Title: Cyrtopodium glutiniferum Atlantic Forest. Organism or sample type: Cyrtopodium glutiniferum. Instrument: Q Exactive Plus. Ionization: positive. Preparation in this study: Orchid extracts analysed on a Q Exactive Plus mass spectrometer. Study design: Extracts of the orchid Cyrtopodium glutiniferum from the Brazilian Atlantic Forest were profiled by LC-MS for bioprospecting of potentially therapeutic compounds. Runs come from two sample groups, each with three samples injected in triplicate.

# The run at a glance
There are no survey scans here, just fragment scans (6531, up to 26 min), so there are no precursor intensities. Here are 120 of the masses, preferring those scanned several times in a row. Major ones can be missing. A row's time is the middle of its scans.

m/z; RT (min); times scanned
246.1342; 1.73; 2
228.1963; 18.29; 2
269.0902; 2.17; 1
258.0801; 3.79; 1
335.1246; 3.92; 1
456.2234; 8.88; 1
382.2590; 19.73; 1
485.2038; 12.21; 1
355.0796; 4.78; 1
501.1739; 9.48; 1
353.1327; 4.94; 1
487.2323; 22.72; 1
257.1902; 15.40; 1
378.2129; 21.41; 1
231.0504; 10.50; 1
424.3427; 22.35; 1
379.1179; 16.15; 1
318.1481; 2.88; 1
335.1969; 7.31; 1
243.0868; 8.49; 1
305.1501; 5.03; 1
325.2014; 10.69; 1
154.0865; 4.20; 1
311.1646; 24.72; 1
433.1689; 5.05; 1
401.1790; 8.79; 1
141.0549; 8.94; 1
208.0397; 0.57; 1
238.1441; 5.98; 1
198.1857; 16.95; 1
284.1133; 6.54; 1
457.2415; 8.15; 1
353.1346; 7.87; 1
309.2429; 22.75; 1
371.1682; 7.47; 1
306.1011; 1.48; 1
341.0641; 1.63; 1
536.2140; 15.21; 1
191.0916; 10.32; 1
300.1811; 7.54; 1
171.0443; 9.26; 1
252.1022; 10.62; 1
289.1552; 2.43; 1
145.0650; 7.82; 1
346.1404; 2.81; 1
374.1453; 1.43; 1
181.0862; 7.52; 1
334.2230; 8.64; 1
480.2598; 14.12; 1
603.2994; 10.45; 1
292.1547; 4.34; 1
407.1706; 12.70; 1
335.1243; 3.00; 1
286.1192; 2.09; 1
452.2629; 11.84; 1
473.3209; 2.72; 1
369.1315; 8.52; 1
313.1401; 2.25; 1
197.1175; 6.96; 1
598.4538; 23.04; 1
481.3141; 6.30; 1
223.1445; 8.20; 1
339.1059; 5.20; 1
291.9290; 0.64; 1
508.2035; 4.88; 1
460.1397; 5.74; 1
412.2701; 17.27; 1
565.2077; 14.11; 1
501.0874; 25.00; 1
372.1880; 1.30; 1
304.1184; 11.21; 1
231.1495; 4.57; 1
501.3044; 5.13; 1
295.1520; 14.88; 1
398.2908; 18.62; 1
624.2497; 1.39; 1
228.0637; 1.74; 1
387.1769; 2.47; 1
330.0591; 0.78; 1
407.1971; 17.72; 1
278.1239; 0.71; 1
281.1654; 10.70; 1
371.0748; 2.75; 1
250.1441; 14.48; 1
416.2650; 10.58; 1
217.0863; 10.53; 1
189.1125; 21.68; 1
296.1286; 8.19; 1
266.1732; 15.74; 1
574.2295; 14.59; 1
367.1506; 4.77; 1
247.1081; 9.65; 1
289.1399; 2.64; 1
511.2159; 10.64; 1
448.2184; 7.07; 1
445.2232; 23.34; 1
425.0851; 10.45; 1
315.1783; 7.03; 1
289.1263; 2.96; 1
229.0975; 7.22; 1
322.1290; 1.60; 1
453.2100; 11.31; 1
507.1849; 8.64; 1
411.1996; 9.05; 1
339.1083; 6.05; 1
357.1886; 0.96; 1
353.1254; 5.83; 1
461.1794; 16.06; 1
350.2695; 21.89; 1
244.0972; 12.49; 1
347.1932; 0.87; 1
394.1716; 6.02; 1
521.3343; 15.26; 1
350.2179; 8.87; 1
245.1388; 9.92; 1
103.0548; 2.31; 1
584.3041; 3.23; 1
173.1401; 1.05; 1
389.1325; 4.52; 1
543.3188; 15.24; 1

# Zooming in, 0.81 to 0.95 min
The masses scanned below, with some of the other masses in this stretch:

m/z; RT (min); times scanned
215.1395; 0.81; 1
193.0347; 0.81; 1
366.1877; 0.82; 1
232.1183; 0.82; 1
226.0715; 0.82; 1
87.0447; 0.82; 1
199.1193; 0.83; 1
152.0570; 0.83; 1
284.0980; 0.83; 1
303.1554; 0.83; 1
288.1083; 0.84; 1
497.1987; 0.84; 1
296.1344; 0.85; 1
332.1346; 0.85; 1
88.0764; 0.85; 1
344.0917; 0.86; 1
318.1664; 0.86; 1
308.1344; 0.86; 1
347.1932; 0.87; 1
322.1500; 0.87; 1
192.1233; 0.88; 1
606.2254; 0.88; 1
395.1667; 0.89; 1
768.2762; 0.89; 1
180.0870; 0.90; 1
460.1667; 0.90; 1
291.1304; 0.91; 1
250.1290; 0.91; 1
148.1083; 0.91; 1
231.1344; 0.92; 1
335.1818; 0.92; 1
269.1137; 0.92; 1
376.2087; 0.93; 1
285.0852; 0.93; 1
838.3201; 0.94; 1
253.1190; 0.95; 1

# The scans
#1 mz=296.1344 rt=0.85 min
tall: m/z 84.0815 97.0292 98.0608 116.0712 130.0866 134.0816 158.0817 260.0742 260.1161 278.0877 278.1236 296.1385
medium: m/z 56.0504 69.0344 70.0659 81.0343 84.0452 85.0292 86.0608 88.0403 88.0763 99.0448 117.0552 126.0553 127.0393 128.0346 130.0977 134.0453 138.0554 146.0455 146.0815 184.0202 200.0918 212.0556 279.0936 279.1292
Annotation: Best ion formula, uncertain: C11H22NO8+.
Fragment ions: 296.1385: C11H22NO8+ precursor; 212.0556: C9H10NO5+; 200.0918: C9H14NO4+; 158.0817: C7H12NO3+; 146.0815: C6H12NO3+; 146.0455: C5H8NO4+; 138.0554: C7H8NO2+; 134.0816: C5H12NO3+; 134.0453: C4H8NO4+; 130.0866: C6H12NO2+; 128.0346: C5H6NO3+; 127.0393: C6H7O3+; 126.0553: C6H8NO2+; 117.0552: C5H9O3+; 116.0712: C5H10NO2+; 99.0448: C5H7O2+; 98.0608: C5H8NO+; 97.0292: C5H5O2+; 88.0763: C4H10NO+; 88.0403: C3H6NO2+; 86.0608: C4H8NO+; 85.0292: C4H5O2+; 84.0815: C5H10N+; 84.0452: C4H6NO+; 81.0343: C5H5O+; 70.0659: C4H8N+; 69.0344: C4H5O+; 56.0504: C3H6N+

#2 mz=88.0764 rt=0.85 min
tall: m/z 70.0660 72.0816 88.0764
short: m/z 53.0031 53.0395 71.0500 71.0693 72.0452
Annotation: Losses from the precursor: NH3 to 71.0500, H2O to 70.0660. By mass alone: 72.0816 C4H10N+, 72.0452 C3H6NO+.

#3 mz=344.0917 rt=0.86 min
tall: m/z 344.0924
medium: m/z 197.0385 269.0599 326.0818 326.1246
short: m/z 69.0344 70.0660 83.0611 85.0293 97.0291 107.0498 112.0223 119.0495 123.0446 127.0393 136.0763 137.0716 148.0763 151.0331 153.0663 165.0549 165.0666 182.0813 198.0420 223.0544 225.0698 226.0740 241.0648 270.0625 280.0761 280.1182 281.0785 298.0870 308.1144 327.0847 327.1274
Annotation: Best ion formula, uncertain: C13H18N3O6S+.
Fragment ions: 344.0924: C13H18N3O6S+ precursor; 326.0818: C13H16N3O5S+ loss of H2O; 298.0870: C12H16N3O4S+ loss of CH2O2; 280.0761: C12H14N3O3S+ loss of CH2O2 + H2O; 269.0599: C11H13N2O4S+ loss of C2H5NO2; 241.0648: C10H13N2O3S+; 225.0698: C10H13N2O2S+; 223.0544: C10H11N2O2S+; 197.0385: C8H9N2O2S+; 182.0813: C9H12NO3+; 165.0666: C8H9N2O2+; 165.0549: C9H9O3+; 153.0663: C7H9N2O2+; 148.0763: C9H10NO+; 137.0716: C7H9N2O+; 136.0763: C8H10NO+; 127.0393: C6H7O3+; 123.0446: C7H7O2+; 119.0495: C8H7O+; 112.0223: C5H6NS+; 107.0498: C7H7O+; 97.0291: C5H5O2+; 85.0293: C4H5O2+; 83.0611: C4H7N2+; 70.0660: C4H8N+; 69.0344: C4H5O+

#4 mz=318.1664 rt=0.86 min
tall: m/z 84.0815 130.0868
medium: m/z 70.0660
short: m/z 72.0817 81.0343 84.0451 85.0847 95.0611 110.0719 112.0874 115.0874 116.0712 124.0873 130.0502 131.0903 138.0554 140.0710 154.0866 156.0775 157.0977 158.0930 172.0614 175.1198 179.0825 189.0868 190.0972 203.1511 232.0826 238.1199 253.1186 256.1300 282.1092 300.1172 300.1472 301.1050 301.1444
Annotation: Best ion formula, uncertain: C13H24N3O6+.
Fragment ions: 238.1199: C11H16N3O3+; 158.0930: C6H12N3O2+; 130.0868: C6H12NO2+; 130.0502: C5H8NO3+; 116.0712: C5H10NO2+; 110.0719: C5H8N3+; 95.0611: C5H7N2+; 84.0815: C5H10N+; 81.0343: C5H5O+; 70.0660: C4H8N+

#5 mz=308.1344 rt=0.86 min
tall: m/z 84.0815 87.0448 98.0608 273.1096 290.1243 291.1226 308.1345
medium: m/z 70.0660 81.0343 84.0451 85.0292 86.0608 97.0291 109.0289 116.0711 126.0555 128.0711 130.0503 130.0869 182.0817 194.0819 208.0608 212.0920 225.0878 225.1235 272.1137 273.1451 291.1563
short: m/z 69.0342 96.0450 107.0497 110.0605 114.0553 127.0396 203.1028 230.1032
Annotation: Best ion formula, uncertain: C12H22NO8+.
Fragment ions: 308.1345: C12H22NO8+ precursor; 290.1243: C12H20NO7+ loss of H2O; 272.1137: C12H18NO6+ loss of 2 H2O; 230.1032: C10H16NO5+ loss of C2H6O3; 212.0920: C10H14NO4+; 208.0608: C10H10NO4+; 194.0819: C10H12NO3+; 182.0817: C9H12NO3+; 130.0869: C6H12NO2+; 130.0503: C5H8NO3+; 128.0711: C6H10NO2+; 127.0396: C6H7O3+; 126.0555: C6H8NO2+; 116.0711: C5H10NO2+; 114.0553: C5H8NO2+; 110.0605: C6H8NO+; 109.0289: C6H5O2+; 107.0497: C7H7O+; 98.0608: C5H8NO+; 97.0291: C5H5O2+; 96.0450: C5H6NO+; 87.0448: C4H7O2+; 86.0608: C4H8NO+; 85.0292: C4H5O2+; 84.0815: C5H10N+; 84.0451: C4H6NO+; 81.0343: C5H5O+; 70.0660: C4H8N+; 69.0342: C4H5O+

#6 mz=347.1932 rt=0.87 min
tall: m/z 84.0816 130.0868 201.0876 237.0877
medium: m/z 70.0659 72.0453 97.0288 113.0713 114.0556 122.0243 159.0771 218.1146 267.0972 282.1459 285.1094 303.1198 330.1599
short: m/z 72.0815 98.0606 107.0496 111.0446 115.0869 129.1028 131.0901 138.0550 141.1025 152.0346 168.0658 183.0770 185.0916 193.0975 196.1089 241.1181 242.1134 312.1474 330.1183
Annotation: By mass alone: 159.0771 C6H11N2O3+, 141.1025 C7H13N2O+, 130.0868 C6H12NO2+, 115.0869 C5H11N2O+, 114.0556 C5H8NO2+, 113.0713 C5H9N2O+, 98.0606 C5H8NO+, 97.0288 C5H5O2+, 84.0816 C5H10N+, 72.0815 C4H10N+, 70.0659 C4H8N+. Possible markers: 84.0816 (lysine or pipecolate immonium), 70.0659 (proline immonium).

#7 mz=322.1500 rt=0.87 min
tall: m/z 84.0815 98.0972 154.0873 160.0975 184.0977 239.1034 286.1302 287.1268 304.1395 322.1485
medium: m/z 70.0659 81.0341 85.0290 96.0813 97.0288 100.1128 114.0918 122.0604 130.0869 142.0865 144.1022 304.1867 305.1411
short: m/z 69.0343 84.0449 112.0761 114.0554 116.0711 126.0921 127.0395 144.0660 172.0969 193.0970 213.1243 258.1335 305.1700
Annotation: Losses from the precursor: H2O to 304.1395, 2 H2O to 286.1302, C6H10O5 to 160.0975, C6H12O6 to 142.0865. By mass alone: 160.0975 C7H14NO3+, 154.0873 C8H12NO2+, 144.1022 C7H14NO2+, 144.0660 C6H10NO3+, 142.0865 C7H12NO2+, 130.0869 C6H12NO2+, 127.0395 C6H7O3+, 126.0921 C7H12NO+, 122.0604 C7H8NO+, 116.0711 C5H10NO2+, 114.0918 C6H12NO+, 114.0554 C5H8NO2+, 112.0761 C6H10NO+, 100.1128 C6H14N+, 98.0972 C6H12N+, 97.0288 C5H5O2+, 96.0813 C6H10N+, 85.0290 C4H5O2+, 84.0815 C5H10N+, 84.0449 C4H6NO+, 81.0341 C5H5O+, 70.0659 C4H8N+. Possible markers: 84.0815 (lysine or pipecolate immonium), 70.0659 (proline immonium).

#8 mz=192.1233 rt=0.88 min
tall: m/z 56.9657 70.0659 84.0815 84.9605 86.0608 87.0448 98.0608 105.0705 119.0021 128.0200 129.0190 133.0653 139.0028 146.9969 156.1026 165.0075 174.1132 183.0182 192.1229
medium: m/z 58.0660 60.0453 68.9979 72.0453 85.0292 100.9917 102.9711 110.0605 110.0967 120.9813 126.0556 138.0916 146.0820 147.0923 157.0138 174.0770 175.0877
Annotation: Ion C8H18NO4+, likely [M+H]+ of C8H17NO4; structure open. Much of the strong signal is not assigned to this ion.

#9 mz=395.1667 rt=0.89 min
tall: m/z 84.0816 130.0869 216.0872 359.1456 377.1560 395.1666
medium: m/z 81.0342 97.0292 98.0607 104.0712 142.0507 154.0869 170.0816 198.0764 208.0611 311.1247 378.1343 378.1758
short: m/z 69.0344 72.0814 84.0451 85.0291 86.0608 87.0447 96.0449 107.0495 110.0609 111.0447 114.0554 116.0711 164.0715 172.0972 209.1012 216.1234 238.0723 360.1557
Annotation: Ion C15H27N2O10+, likely [M+H]+ of C15H26N2O10; structure open.
Fragment ions: 395.1666: C15H27N2O10+ precursor; 311.1247: C14H19N2O6+; 216.1234: C10H18NO4+; 216.0872: C9H14NO5+; 208.0611: C10H10NO4+; 198.0764: C9H12NO4+; 172.0972: C8H14NO3+; 170.0816: C8H12NO3+; 164.0715: C9H10NO2+; 154.0869: C8H12NO2+; 142.0507: C6H8NO3+; 130.0869: C6H12NO2+; 116.0711: C5H10NO2+; 114.0554: C5H8NO2+; 111.0447: C6H7O2+; 110.0609: C6H8NO+; 107.0495: C7H7O+; 104.0712: C4H10NO2+; 98.0607: C5H8NO+; 97.0292: C5H5O2+; 96.0449: C5H6NO+; 87.0447: C4H7O2+; 86.0608: C4H8NO+; 85.0291: C4H5O2+; 84.0816: C5H10N+; 84.0451: C4H6NO+; 81.0342: C5H5O+; 72.0814: C4H10N+; 69.0344: C4H5O+

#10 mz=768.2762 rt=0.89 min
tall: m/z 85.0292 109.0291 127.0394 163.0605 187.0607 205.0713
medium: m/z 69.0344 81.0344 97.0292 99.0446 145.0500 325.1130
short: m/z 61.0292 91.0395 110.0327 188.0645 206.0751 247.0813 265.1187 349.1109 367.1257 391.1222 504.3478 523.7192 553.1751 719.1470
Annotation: [M+NH4]+ of C28H46O23; a weak lead is CC(=O)OCC1OC(O)C(O)C(OC2OC(CO)C(O)C(OC3OC(CO)C(O)C(OC(C)=O)C3OC3OC(CO)C(O)C(O)C3O)C2O)C1O or something close to it. Class: Organooxygen compounds.
Fragment ions: 205.0713: C8H13O6+; 187.0607: C8H11O5+; 163.0605: C6H11O5+; 145.0500: C6H9O4+; 127.0394: C6H7O3+; 109.0291: C6H5O2+; 99.0446: C5H7O2+; 97.0292: C5H5O2+; 85.0292: C4H5O2+; 81.0344: C5H5O+; 69.0344: C4H5O+

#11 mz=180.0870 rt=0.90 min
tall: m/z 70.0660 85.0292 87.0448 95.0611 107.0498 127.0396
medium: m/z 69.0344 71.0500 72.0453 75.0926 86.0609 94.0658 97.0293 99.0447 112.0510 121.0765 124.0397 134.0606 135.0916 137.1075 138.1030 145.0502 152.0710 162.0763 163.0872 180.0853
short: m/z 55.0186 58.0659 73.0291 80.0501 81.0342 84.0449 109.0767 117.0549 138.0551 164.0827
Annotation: The ion is C6H14NO5+.
Fragment ions: 162.0763: C6H12NO4+ loss of H2O; 145.0502: C6H9O4+ loss of H2O + NH3; 127.0396: C6H7O3+ loss of 2 H2O + NH3; 117.0549: C5H9O3+ loss of CH5NO2; 99.0447: C5H7O2+; 97.0293: C5H5O2+; 87.0448: C4H7O2+ loss of C2H7NO3; 86.0609: C4H8NO+ loss of C2H6O4; 85.0292: C4H5O2+; 84.0449: C4H6NO+; 81.0342: C5H5O+; 80.0501: C5H6N+; 73.0291: C3H5O2+; 72.0453: C3H6NO+; 71.0500: C4H7O+; 70.0660: C4H8N+; 69.0344: C4H5O+; 58.0659: C3H8N+; 55.0186: C3H3O+

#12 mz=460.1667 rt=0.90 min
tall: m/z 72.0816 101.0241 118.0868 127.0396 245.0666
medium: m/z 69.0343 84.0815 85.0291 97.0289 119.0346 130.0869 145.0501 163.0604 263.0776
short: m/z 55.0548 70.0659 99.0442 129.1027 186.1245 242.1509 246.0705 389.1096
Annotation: The ion is C16H30NO14+.
Fragment ions: 263.0776: C10H15O8+; 245.0666: C10H13O7+; 163.0604: C6H11O5+; 145.0501: C6H9O4+; 127.0396: C6H7O3+; 119.0346: C4H7O4+; 101.0241: C4H5O3+; 97.0289: C5H5O2+; 85.0291: C4H5O2+; 69.0343: C4H5O+

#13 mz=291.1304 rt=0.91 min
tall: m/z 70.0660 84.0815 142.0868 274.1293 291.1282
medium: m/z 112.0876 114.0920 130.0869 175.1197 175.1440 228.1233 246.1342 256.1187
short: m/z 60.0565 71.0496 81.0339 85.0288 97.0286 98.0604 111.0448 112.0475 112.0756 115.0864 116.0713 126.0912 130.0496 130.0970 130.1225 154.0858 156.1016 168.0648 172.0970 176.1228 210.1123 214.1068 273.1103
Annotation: Ion C10H19N4O6+, likely [M+H]+ of C10H18N4O6; structure open. Class: Carboxylic acids and derivatives.
Candidates for C10H18N4O6 [M+H]+, with the chance of each: Argininosuccinic acid, N=C(NCCCC(N)C(=O)O)NC(CC(=O)O)C(=O)O, p=0.16; N2-(3-Carboxy-2-hydroxy-1-oxopropyl)arginine, N=C(N)NCCCC(NC(=O)C(O)CC(=O)O)C(=O)O, p=0.08; N=C(N)NCCCC(NC(=O)CC(O)C(=O)O)C(=O)O, p=0.07; none of these, p=0.69
Fragment ions: 291.1282: C10H19N4O6+ precursor; 274.1293: C10H18N4O5+•; 256.1187: C10H16N4O4+•; 228.1233: C9H16N4O3+•; 175.1440: C8H19N2O2+; 175.1197: C6H15N4O2+; 172.0970: C8H14NO3+; 142.0868: C7H12NO2+; 130.0869: C6H12NO2+; 116.0713: C5H10NO2+; 114.0920: C6H12NO+; 112.0876: C5H10N3+; 111.0448: C6H7O2+; 84.0815: C5H10N+; 71.0496: C4H7O+; 70.0660: C4H8N+

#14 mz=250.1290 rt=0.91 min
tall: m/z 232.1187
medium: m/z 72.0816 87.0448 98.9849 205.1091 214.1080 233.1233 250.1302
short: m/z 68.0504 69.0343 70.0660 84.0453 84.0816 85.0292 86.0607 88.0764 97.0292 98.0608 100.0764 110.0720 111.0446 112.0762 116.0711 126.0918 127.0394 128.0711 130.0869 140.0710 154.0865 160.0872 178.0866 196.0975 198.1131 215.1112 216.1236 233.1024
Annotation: Ion C10H20NO6+, likely [M+H]+ of C10H19NO6; structure open.
Fragment ions: 250.1302: C10H20NO6+ precursor; 232.1187: C10H18NO5+ loss of H2O; 214.1080: C10H16NO4+ loss of 2 H2O; 196.0975: C10H14NO3+ loss of 3 H2O; 154.0865: C8H12NO2+; 128.0711: C6H10NO2+; 112.0762: C6H10NO+; 111.0446: C6H7O2+; 98.0608: C5H8NO+; 88.0764: C4H10NO+; 87.0448: C4H7O2+; 86.0607: C4H8NO+; 72.0816: C4H10N+; 70.0660: C4H8N+; 69.0343: C4H5O+

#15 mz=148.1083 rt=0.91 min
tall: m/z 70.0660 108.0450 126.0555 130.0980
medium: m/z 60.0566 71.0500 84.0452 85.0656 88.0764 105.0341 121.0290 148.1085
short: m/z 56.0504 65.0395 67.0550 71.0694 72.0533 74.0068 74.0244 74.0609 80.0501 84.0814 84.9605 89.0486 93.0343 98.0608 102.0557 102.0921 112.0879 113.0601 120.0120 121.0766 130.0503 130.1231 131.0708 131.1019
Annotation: Ion C5H14N3O2+, likely [M+H]+ of C5H13N3O2; structure open.

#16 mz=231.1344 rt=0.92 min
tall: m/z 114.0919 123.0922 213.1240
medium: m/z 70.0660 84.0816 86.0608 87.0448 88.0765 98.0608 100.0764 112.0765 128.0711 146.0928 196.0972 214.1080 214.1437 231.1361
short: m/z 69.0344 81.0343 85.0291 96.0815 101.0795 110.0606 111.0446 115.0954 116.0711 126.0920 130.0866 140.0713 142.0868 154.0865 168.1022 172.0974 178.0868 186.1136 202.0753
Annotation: The ion is C10H19N2O4+.
Fragment ions: 231.1361: C10H19N2O4+ precursor; 214.1080: C10H16NO4+ loss of NH3; 213.1240: C10H17N2O3+ loss of H2O; 196.0972: C10H14NO3+ loss of H2O + NH3; 186.1136: C9H16NO3+ loss of CH3NO; 178.0868: C10H12NO2+ loss of 2 H2O + NH3; 172.0974: C8H14NO3+ loss of C2H5NO; 168.1022: C9H14NO2+ loss of CH5NO2; 154.0865: C8H12NO2+ loss of C2H7NO2; 142.0868: C7H12NO2+ loss of C3H7NO2; 140.0713: C7H10NO2+ loss of C3H9NO2; 130.0866: C6H12NO2+; 128.0711: C6H10NO2+; 126.0920: C7H12NO+; 123.0922: C7H11N2+; 116.0711: C5H10NO2+; 114.0919: C6H12NO+; 112.0765: C6H10NO+; 111.0446: C6H7O2+; 110.0606: C6H8NO+; 100.0764: C5H10NO+; 98.0608: C5H8NO+; 96.0815: C6H10N+; 88.0765: C4H10NO+; 87.0448: C4H7O2+; 86.0608: C4H8NO+; 85.0291: C4H5O2+; 84.0816: C5H10N+; 81.0343: C5H5O+; 70.0660: C4H8N+; 69.0344: C4H5O+

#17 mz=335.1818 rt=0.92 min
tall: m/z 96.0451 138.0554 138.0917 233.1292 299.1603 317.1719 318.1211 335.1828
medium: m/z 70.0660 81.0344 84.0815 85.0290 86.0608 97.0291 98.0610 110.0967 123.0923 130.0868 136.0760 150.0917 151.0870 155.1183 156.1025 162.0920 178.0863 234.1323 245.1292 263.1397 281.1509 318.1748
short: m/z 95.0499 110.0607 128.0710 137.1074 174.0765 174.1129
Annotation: C14H27N2O7+ fits the precursor's mass; [M+H]+ of C14H26N2O7. Structure not assigned.
Fragment ions: 335.1828: C14H27N2O7+ precursor; 317.1719: C14H25N2O6+ loss of H2O; 281.1509: C14H21N2O4+ loss of 3 H2O; 263.1397: C14H19N2O3+; 245.1292: C14H17N2O2+; 233.1292: C13H17N2O2+; 178.0863: C10H12NO2+; 174.1129: C8H16NO3+; 174.0765: C7H12NO4+; 162.0920: C10H12NO+; 156.1025: C8H14NO2+; 155.1183: C8H15N2O+; 151.0870: C8H11N2O+; 150.0917: C9H12NO+; 138.0917: C8H12NO+; 138.0554: C7H8NO2+; 137.1074: C8H13N2+; 136.0760: C8H10NO+; 130.0868: C6H12NO2+; 128.0710: C6H10NO2+; 123.0923: C7H11N2+; 110.0967: C7H12N+; 110.0607: C6H8NO+; 98.0610: C5H8NO+; 97.0291: C5H5O2+; 96.0451: C5H6NO+; 95.0499: C6H7O+; 86.0608: C4H8NO+; 85.0290: C4H5O2+; 84.0815: C5H10N+; 81.0344: C5H5O+; 70.0660: C4H8N+

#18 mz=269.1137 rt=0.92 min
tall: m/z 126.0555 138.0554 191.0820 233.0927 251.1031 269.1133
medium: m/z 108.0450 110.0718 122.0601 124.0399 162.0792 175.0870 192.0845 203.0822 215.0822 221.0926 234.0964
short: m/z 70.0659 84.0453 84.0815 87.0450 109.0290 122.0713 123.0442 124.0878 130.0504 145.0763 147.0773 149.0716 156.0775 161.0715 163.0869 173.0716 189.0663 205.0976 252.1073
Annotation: The ion is C12H17N2O5+.
Fragment ions: 269.1133: C12H17N2O5+ precursor; 251.1031: C12H15N2O4+ loss of H2O; 233.0927: C12H13N2O3+ loss of 2 H2O; 221.0926: C11H13N2O3+ loss of CH4O2; 215.0822: C12H11N2O2+ loss of 3 H2O; 205.0976: C11H13N2O2+ loss of CH2O2 + H2O; 203.0822: C11H11N2O2+; 191.0820: C10H11N2O2+ loss of C2H6O3; 189.0663: C10H9N2O2+; 175.0870: C10H11N2O+ loss of C2H6O4; 173.0716: C10H9N2O+; 163.0869: C9H11N2O+; 162.0792: C9H10N2O+•; 161.0715: C9H9N2O+; 149.0716: C8H9N2O+; 147.0773: C5H11N2O3+; 145.0763: C9H9N2+; 138.0554: C7H8NO2+; 130.0504: C5H8NO3+; 126.0555: C6H8NO2+; 124.0399: C6H6NO2+; 123.0442: C7H7O2+; 122.0601: C7H8NO+; 109.0290: C6H5O2+; 108.0450: C6H6NO+; 87.0450: C4H7O2+; 84.0815: C5H10N+; 84.0453: C4H6NO+; 70.0659: C4H8N+

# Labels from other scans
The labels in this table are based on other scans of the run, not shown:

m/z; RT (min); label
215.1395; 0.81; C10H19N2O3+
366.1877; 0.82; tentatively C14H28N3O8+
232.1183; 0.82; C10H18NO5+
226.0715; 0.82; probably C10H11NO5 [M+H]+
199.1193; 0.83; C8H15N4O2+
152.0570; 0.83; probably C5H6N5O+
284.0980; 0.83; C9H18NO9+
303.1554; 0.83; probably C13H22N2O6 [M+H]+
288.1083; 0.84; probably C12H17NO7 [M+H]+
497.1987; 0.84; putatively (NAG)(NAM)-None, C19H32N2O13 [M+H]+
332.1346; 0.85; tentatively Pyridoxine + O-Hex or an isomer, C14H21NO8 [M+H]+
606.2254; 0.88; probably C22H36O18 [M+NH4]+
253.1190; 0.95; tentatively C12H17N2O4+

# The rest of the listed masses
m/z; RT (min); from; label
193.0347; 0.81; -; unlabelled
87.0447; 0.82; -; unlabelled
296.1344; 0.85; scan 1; tentatively C11H22NO8+
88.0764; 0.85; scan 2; unlabelled
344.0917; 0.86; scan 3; tentatively C13H18N3O6S+
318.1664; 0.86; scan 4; tentatively C13H24N3O6+
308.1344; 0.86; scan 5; tentatively C12H22NO8+
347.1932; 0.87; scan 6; unlabelled
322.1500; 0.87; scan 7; unlabelled
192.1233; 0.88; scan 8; probably C8H17NO4 [M+H]+ (the spectrum may be mixed)
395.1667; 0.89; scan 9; probably C15H26N2O10 [M+H]+
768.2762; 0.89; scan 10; tentatively CC(=O)OCC1OC(O)C(O)C(OC2OC(CO)C(O)C(OC3OC(CO)C(O)C(OC(C)=O)C3OC3OC(CO)C(O)C(O)C3O)C2O)C1O or an isomer, C28H46O23 [M+NH4]+
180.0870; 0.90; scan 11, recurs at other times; C6H14NO5+ (perhaps background, or a peak's tail)
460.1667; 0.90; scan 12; C16H30NO14+
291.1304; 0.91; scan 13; probably C10H18N4O6 [M+H]+
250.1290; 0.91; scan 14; probably C10H19NO6 [M+H]+
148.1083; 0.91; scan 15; probably C5H13N3O2 [M+H]+
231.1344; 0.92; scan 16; C10H19N2O4+
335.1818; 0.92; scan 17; probably C14H26N2O7 [M+H]+
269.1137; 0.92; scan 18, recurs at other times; C12H17N2O5+ (perhaps background, or a peak's tail)
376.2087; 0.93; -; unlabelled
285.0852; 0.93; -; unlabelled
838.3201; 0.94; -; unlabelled